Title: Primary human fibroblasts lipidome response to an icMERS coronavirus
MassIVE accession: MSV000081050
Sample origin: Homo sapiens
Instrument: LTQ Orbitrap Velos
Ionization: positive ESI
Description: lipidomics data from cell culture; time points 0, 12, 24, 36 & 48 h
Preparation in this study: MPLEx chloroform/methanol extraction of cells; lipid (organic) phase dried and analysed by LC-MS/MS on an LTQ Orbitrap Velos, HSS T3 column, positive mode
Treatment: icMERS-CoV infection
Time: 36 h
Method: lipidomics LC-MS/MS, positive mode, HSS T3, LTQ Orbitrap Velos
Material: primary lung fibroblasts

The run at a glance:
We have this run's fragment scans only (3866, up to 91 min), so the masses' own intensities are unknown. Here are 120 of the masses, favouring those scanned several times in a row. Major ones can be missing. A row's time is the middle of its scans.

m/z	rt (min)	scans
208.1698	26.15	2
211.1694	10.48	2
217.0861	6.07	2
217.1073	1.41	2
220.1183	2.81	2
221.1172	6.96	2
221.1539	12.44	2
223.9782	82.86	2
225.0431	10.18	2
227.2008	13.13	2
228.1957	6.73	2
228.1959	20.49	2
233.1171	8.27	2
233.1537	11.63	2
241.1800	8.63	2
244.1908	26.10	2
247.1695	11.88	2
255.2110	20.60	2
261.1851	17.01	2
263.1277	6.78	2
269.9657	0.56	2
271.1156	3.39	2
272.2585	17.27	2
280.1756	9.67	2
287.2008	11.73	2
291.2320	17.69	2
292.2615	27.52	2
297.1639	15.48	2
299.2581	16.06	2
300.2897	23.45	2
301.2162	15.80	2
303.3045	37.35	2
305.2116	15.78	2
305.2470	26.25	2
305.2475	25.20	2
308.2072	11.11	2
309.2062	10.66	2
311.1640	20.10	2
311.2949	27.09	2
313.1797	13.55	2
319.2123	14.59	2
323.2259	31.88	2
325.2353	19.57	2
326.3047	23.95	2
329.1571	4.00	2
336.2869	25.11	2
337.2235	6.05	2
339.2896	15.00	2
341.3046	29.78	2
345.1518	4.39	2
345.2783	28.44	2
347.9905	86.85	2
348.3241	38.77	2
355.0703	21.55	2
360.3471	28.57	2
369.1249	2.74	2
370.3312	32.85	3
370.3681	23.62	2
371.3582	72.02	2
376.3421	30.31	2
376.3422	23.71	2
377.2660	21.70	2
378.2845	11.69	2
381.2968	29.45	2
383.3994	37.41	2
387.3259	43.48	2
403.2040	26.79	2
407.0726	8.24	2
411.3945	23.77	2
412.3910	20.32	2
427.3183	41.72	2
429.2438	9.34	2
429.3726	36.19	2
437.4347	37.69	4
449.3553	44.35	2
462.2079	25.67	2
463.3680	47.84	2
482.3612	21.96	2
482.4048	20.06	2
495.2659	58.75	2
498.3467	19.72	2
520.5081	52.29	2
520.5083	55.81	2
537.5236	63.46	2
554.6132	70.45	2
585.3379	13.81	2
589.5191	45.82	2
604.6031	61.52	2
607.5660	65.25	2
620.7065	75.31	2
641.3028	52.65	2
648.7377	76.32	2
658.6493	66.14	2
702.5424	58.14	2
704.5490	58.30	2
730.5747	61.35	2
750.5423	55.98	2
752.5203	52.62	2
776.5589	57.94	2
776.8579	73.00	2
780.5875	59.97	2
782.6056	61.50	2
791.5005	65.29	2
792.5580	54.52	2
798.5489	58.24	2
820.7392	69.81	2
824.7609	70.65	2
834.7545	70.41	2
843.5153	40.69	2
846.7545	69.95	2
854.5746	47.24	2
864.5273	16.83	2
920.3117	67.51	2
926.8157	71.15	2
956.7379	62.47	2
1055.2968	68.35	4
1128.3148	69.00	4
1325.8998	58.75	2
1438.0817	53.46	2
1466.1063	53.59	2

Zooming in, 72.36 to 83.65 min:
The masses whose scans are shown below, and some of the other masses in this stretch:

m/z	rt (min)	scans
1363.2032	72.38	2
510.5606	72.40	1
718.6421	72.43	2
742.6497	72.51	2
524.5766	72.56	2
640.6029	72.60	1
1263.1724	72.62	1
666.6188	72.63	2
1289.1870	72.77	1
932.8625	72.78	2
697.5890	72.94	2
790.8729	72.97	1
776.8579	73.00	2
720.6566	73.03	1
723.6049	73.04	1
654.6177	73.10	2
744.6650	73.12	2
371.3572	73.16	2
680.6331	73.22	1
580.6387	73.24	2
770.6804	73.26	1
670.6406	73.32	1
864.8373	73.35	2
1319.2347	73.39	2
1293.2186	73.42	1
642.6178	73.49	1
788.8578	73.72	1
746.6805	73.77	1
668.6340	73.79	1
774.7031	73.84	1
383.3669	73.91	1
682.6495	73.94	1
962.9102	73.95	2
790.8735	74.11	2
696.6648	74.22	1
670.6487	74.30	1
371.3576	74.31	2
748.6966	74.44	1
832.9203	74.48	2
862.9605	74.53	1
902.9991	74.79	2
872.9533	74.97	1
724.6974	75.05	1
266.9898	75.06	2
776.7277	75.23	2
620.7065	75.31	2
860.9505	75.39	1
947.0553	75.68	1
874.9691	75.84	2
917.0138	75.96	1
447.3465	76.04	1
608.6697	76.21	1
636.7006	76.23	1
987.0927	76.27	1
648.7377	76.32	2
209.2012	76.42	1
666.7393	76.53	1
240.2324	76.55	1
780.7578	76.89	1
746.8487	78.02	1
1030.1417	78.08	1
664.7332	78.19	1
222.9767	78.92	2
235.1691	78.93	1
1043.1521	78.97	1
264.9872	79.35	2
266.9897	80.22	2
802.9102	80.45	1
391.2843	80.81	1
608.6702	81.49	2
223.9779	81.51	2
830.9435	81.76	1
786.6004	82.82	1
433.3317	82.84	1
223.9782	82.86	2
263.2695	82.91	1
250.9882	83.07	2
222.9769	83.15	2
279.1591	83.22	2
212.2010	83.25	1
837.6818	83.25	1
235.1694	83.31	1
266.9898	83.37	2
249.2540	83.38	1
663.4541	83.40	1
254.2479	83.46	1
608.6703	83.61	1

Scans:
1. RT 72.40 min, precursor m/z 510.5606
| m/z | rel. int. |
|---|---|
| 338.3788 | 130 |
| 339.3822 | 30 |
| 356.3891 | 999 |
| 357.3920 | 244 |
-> Ion formula probably C34H72NO+.
Fragment ions: 356.3891 C23H50NO+ (C11H22 lost); 338.3788 C23H48N+ (C11H24O lost)

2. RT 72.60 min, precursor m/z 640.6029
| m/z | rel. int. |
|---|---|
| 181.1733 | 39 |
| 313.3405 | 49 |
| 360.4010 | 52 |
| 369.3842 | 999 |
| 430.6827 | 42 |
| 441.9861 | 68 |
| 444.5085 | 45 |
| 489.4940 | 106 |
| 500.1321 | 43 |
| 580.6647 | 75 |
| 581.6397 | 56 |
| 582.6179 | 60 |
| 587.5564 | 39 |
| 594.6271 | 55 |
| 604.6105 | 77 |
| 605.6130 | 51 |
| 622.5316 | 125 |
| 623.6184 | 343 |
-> Ion formula probably C43H78NO2+. A better scan would help confirm this. Much of the strong signal is not assigned to this ion.

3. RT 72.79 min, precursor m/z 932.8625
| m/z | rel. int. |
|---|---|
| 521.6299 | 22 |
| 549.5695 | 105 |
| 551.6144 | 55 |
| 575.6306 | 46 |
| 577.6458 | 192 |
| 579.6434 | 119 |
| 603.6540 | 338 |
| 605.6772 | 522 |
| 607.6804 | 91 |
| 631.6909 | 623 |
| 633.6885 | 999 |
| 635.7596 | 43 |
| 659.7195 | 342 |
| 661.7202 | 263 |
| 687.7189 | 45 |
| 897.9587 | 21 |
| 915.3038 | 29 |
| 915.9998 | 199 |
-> Composition C59H114NO6+; not identified further. A better scan would help confirm this.

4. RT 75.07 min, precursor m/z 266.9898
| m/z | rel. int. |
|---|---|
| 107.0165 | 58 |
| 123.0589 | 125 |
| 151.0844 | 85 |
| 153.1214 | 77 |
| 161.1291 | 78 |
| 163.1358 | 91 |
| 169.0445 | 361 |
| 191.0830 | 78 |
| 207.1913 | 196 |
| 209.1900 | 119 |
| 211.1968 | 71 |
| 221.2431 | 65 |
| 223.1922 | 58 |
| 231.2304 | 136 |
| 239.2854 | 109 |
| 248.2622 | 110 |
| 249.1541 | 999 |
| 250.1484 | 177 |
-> Likely inorganic or metal-containing ion. A better scan would help confirm this.

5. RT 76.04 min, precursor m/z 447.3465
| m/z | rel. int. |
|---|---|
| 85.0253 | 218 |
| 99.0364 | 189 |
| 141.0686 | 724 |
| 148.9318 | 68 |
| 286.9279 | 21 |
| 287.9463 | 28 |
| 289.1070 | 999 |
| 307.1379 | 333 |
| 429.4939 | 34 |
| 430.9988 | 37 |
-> Ion formula probably C28H47O4+. A better scan would help confirm this. Much of the strong signal is not assigned to this ion.

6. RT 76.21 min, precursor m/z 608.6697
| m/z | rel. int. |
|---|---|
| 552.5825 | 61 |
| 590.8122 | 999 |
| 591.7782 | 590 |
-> Ion formula probably C41H86NO+.

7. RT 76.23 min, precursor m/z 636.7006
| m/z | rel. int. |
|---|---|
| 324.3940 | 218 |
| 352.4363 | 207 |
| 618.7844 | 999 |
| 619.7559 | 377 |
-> Likely inorganic or metal-containing ion.

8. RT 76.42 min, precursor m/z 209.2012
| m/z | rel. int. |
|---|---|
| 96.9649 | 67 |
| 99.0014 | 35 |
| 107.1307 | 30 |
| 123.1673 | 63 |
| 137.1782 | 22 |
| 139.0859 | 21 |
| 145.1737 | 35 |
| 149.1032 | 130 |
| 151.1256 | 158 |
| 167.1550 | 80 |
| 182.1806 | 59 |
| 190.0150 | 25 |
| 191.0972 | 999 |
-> Composition C13H25N2+; not identified further. A better scan would help confirm this. Much of the strong signal is not assigned to this ion.

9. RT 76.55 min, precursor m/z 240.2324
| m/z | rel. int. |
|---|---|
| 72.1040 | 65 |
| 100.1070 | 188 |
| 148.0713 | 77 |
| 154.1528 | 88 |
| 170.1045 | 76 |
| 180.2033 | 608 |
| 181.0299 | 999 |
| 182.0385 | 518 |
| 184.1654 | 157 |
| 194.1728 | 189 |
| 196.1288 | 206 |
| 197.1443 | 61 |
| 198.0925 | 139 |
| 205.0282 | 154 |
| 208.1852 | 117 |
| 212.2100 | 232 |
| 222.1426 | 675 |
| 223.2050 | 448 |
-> Ion formula probably C15H30NO+. Much of the strong signal is not assigned to this ion.

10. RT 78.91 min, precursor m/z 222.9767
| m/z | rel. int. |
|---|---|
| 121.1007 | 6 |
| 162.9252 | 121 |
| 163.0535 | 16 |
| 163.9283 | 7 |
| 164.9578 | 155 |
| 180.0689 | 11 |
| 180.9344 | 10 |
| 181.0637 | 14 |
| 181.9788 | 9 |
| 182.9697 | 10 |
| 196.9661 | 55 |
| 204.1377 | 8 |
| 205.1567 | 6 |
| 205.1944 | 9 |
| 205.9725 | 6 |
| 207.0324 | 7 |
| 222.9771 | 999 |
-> Likely inorganic or metal-containing ion.

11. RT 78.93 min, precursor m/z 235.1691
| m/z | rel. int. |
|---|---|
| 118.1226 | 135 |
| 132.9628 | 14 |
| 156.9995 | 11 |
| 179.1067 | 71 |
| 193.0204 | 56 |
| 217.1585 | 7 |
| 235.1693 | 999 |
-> Precursor loses C4H8 to 179.1067.

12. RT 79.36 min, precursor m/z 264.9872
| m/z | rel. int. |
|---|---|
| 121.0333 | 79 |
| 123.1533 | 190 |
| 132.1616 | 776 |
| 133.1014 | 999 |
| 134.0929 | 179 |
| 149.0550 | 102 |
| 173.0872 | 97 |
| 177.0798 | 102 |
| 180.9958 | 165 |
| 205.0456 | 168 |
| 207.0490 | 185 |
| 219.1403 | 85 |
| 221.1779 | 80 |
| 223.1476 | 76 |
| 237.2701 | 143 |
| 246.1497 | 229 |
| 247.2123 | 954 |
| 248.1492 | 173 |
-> No confident match or formula.

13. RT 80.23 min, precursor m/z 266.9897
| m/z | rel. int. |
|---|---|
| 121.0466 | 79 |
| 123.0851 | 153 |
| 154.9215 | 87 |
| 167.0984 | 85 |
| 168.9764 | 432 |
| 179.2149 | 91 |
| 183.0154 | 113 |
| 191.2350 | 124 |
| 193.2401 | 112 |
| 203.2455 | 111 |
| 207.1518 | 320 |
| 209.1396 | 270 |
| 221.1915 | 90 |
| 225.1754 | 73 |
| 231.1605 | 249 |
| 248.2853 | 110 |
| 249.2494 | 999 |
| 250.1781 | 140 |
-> Likely inorganic or metal-containing ion. A better scan would help confirm this.

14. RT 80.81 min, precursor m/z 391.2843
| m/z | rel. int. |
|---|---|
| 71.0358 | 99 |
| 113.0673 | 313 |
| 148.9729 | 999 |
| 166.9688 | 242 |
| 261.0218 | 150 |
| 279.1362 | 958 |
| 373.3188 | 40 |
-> Ion formula probably C24H39O4+. This ion alone may not settle the call. Much of the strong signal is not assigned to this ion.

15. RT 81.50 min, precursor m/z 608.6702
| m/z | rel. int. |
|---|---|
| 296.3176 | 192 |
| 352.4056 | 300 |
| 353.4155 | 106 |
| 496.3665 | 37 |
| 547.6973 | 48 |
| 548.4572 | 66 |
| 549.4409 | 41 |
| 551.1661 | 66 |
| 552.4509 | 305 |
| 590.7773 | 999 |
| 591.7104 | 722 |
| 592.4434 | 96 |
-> Likely inorganic or metal-containing ion.

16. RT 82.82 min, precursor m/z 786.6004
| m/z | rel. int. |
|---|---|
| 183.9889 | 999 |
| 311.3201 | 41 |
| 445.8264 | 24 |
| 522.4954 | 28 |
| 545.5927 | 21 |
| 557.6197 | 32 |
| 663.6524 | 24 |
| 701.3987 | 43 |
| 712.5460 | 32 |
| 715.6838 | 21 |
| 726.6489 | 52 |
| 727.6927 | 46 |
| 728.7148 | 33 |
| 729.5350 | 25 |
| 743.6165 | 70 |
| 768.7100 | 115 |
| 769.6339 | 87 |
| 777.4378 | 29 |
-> Ion formula probably C44H85NO8P+.

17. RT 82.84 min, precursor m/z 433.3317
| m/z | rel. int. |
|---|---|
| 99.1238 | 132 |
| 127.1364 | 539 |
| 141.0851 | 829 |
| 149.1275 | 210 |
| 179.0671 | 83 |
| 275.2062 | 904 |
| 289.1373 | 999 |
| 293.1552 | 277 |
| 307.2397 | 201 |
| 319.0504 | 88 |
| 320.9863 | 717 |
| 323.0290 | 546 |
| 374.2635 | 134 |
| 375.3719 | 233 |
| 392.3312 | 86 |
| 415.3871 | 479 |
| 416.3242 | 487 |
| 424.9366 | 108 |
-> Ion formula probably C27H45O4+. A better scan would help confirm this. Much of the strong signal is not assigned to this ion.

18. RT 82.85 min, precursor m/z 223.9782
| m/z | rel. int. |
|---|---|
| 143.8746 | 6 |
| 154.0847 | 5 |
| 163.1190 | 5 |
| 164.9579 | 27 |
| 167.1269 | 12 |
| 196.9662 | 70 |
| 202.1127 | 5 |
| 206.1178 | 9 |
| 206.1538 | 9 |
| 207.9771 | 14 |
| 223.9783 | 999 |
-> Likely inorganic or metal-containing ion.

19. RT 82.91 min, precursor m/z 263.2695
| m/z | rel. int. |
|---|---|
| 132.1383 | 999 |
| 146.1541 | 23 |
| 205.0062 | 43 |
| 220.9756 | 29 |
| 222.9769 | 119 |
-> Ion formula probably C14H35N2O2+.
Fragment ions: 132.1383 C7H18NO+ (C7H17NO lost)

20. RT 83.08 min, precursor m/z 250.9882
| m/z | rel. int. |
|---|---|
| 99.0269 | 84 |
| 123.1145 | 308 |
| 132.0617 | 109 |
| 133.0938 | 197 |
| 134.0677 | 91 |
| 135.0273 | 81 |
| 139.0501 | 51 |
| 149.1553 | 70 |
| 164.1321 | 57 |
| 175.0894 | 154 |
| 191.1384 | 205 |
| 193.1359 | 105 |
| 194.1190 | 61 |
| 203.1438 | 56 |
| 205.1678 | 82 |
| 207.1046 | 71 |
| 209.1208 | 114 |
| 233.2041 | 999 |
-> Likely inorganic or metal-containing ion. A better scan would help confirm this.

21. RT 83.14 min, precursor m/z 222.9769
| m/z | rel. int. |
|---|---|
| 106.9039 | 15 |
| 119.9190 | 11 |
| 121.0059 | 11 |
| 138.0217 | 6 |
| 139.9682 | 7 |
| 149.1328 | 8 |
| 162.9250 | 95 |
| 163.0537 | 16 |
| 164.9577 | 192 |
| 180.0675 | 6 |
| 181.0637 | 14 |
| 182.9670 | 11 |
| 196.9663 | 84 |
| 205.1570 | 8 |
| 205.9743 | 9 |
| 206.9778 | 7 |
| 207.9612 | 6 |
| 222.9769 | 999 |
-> Likely inorganic or metal-containing ion.

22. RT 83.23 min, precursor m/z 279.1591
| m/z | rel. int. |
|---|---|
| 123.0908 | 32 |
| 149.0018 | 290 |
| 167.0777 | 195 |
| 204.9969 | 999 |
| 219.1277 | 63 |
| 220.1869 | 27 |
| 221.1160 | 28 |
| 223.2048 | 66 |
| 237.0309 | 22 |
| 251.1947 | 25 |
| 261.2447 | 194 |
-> Composition C16H23O4+; not identified further. A better scan would help confirm this. Much of the strong signal is not assigned to this ion.

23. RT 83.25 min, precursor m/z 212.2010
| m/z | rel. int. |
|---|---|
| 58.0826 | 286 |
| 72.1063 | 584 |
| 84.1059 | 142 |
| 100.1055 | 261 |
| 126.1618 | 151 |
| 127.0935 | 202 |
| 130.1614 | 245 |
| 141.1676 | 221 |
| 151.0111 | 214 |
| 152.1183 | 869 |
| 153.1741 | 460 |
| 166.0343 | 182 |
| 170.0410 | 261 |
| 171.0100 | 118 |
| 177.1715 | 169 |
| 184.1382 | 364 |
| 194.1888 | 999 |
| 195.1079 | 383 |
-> Ion formula probably C13H26NO+. Much of the strong signal is not assigned to this ion.

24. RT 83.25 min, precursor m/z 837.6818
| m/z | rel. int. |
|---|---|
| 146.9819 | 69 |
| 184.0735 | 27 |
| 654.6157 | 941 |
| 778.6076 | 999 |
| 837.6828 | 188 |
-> Probably SM 42:1;O2, C47H95N2O6P, as [M+Na]+.
Fragment ions: 837.6828 C47H95N2NaO6P+ precursor; 778.6076 C44H86NNaO6P+ (C3H9N lost); 146.9819 C2H5NaO4P+

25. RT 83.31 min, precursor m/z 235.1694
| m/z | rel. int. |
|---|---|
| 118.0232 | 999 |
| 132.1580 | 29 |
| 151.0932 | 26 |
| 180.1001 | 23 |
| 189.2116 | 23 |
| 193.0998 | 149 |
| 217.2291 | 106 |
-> Ion formula probably C15H23O2+. A better scan would help confirm this. Much of the strong signal is not assigned to this ion.

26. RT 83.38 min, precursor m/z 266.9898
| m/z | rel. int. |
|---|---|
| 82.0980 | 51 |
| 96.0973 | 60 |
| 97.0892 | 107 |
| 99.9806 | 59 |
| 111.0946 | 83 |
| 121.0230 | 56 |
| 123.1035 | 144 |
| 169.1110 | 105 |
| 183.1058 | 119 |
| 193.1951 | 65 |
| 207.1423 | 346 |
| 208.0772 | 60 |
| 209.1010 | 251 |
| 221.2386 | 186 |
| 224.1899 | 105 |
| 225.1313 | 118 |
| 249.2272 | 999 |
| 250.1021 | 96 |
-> Likely inorganic or metal-containing ion. A better scan would help confirm this.

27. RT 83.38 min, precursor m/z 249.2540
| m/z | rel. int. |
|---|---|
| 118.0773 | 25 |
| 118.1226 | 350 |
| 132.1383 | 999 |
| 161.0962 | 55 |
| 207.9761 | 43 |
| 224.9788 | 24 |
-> Fragments with one fitting formula: 132.1383 C7H18NO+, 118.1226 C6H16NO+.

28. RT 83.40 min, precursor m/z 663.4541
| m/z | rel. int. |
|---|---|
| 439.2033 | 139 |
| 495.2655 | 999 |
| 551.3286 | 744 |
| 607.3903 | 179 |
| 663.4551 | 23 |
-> [M+H]+ of C42H63O4P, probably Tris(2,4-di-tert-butylphenyl)phosphate, CC(C)(C)c1ccc(OP(=O)(Oc2ccc(C(C)(C)C)cc2C(C)(C)C)Oc2ccc(C(C)(C)C)cc2C(C)(C)C)c(C(C)(C)C)c1.
Fragment ions: 663.4551 C42H64O4P+ precursor; 607.3903 C38H56O4P+ (C4H8 lost); 551.3286 C34H48O4P+ (C8H16 lost); 495.2655 C30H40O4P+ (C12H24 lost); 439.2033 C26H32O4P+
Chance of each structure for C42H63O4P [M+H]+: Tris(2,4-di-tert-butylphenyl)phosphate, CC(C)(C)c1ccc(OP(=O)(Oc2ccc(C(C)(C)C)cc2C(C)(C)C)Oc2ccc(C(C)(C)C)cc2C(C)(C)C)c(C(C)(C)C)c1 80%; tris(3,5-ditert-butylphenyl) phosphate, CC(C)(C)c1cc(OP(=O)(Oc2cc(C(C)(C)C)cc(C(C)(C)C)c2)Oc2cc(C(C)(C)C)cc(C(C)(C)C)c2)cc(C(C)(C)C)c1 4%; other 16%

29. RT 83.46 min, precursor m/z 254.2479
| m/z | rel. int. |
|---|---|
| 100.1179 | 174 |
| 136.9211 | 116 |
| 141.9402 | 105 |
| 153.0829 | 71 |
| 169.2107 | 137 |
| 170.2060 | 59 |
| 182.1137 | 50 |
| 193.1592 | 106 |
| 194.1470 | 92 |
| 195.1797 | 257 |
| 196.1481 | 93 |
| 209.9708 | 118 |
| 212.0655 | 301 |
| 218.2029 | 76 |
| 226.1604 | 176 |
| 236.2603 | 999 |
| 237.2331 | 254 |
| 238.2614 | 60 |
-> Ion formula probably C16H32NO+. A better scan would help confirm this. Much of the strong signal is not assigned to this ion.

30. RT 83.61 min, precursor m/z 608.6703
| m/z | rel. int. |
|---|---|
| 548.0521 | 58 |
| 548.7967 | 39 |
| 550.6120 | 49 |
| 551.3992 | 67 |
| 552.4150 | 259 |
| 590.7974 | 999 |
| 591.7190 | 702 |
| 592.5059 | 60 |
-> Likely inorganic or metal-containing ion.

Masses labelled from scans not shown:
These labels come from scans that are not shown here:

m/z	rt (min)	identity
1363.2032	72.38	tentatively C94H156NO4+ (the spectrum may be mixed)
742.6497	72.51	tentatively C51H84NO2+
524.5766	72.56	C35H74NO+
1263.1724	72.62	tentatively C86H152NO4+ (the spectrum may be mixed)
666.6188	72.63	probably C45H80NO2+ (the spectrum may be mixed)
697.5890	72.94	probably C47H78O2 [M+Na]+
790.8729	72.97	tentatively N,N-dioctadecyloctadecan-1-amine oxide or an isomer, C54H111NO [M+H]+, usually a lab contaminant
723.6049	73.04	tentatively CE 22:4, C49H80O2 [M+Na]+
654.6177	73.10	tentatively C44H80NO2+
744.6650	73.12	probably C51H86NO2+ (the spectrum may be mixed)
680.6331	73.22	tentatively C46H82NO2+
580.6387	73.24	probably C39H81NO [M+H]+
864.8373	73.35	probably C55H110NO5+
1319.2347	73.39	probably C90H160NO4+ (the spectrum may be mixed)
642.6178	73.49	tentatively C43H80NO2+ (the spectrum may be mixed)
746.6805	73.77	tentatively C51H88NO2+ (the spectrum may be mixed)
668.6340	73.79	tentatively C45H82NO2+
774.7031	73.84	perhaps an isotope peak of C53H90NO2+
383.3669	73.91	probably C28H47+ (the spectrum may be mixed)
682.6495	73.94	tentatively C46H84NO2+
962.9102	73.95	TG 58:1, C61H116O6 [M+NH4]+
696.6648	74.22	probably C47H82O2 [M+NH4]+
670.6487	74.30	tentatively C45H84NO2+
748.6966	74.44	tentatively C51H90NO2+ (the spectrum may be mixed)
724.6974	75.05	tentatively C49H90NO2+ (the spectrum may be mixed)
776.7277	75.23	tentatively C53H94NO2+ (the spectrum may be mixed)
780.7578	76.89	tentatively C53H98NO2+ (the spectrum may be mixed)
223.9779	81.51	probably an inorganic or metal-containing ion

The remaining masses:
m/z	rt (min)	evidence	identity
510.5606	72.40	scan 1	tentatively C34H72NO+
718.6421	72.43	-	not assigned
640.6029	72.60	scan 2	tentatively C43H78NO2+ (the spectrum may be mixed)
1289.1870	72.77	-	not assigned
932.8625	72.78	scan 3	probably C59H114NO6+
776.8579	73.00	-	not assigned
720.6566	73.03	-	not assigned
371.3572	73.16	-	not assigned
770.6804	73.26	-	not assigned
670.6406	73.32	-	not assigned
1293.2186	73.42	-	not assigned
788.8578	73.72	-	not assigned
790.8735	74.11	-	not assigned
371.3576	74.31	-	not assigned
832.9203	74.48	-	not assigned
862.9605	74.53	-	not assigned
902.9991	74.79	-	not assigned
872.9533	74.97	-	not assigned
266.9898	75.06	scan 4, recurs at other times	probably an inorganic or metal-containing ion (perhaps background, or a peak's tail)
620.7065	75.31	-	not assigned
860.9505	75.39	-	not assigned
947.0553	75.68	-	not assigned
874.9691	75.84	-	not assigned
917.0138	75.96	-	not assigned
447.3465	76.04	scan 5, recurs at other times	tentatively C28H47O4+ (the spectrum may be mixed) (perhaps background, or a peak's tail)
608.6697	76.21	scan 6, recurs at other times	tentatively C41H86NO+ (perhaps background, or a peak's tail)
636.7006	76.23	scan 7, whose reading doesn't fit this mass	not assigned
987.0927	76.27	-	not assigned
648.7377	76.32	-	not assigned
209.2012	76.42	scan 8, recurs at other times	probably C13H25N2+ (the spectrum may be mixed) (perhaps background, or a peak's tail)
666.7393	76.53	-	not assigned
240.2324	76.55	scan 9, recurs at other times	tentatively C15H30NO+ (the spectrum may be mixed) (perhaps background, or a peak's tail)
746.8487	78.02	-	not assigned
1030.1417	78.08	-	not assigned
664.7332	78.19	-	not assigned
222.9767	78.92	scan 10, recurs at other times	probably an inorganic or metal-containing ion (perhaps background, or a peak's tail)
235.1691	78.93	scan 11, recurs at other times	not assigned (perhaps background, or a peak's tail)
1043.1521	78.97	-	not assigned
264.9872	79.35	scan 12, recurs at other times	not assigned (perhaps background, or a peak's tail)
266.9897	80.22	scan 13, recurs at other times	probably an inorganic or metal-containing ion (perhaps background, or a peak's tail)
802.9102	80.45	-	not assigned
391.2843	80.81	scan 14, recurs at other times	tentatively C24H39O4+ (the spectrum may be mixed) (perhaps background, or a peak's tail)
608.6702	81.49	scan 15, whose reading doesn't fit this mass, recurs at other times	not assigned (perhaps background, or a peak's tail)
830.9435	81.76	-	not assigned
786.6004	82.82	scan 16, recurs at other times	tentatively C44H85NO8P+ (perhaps background, or a peak's tail)
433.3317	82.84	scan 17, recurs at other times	tentatively C27H45O4+ (the spectrum may be mixed) (perhaps background, or a peak's tail)
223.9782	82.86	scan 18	probably an inorganic or metal-containing ion
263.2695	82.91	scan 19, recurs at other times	tentatively C14H35N2O2+ (perhaps background, or a peak's tail)
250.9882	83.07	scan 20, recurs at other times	probably an inorganic or metal-containing ion (perhaps background, or a peak's tail)
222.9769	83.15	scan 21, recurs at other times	probably an inorganic or metal-containing ion (perhaps background, or a peak's tail)
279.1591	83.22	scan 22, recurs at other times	probably C16H23O4+ (the spectrum may be mixed) (perhaps background, or a peak's tail)
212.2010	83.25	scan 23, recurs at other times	tentatively C13H26NO+ (the spectrum may be mixed) (perhaps background, or a peak's tail)
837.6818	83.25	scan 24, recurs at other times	likely SM 42:1;O2, C47H95N2O6P [M+Na]+ (perhaps background, or a peak's tail)
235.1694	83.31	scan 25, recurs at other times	tentatively C15H23O2+ (the spectrum may be mixed) (perhaps background, or a peak's tail)
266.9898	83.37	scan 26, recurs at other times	probably an inorganic or metal-containing ion (perhaps background, or a peak's tail)
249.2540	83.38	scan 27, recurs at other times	not assigned (perhaps background, or a peak's tail)
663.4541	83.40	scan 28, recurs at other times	likely Tris(2,4-di-tert-butylphenyl)phosphate, C42H63O4P [M+H]+, usually a lab contaminant (perhaps background, or a peak's tail)
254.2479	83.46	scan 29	tentatively C16H32NO+ (the spectrum may be mixed)
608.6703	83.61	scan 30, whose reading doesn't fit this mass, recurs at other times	not assigned (perhaps background, or a peak's tail)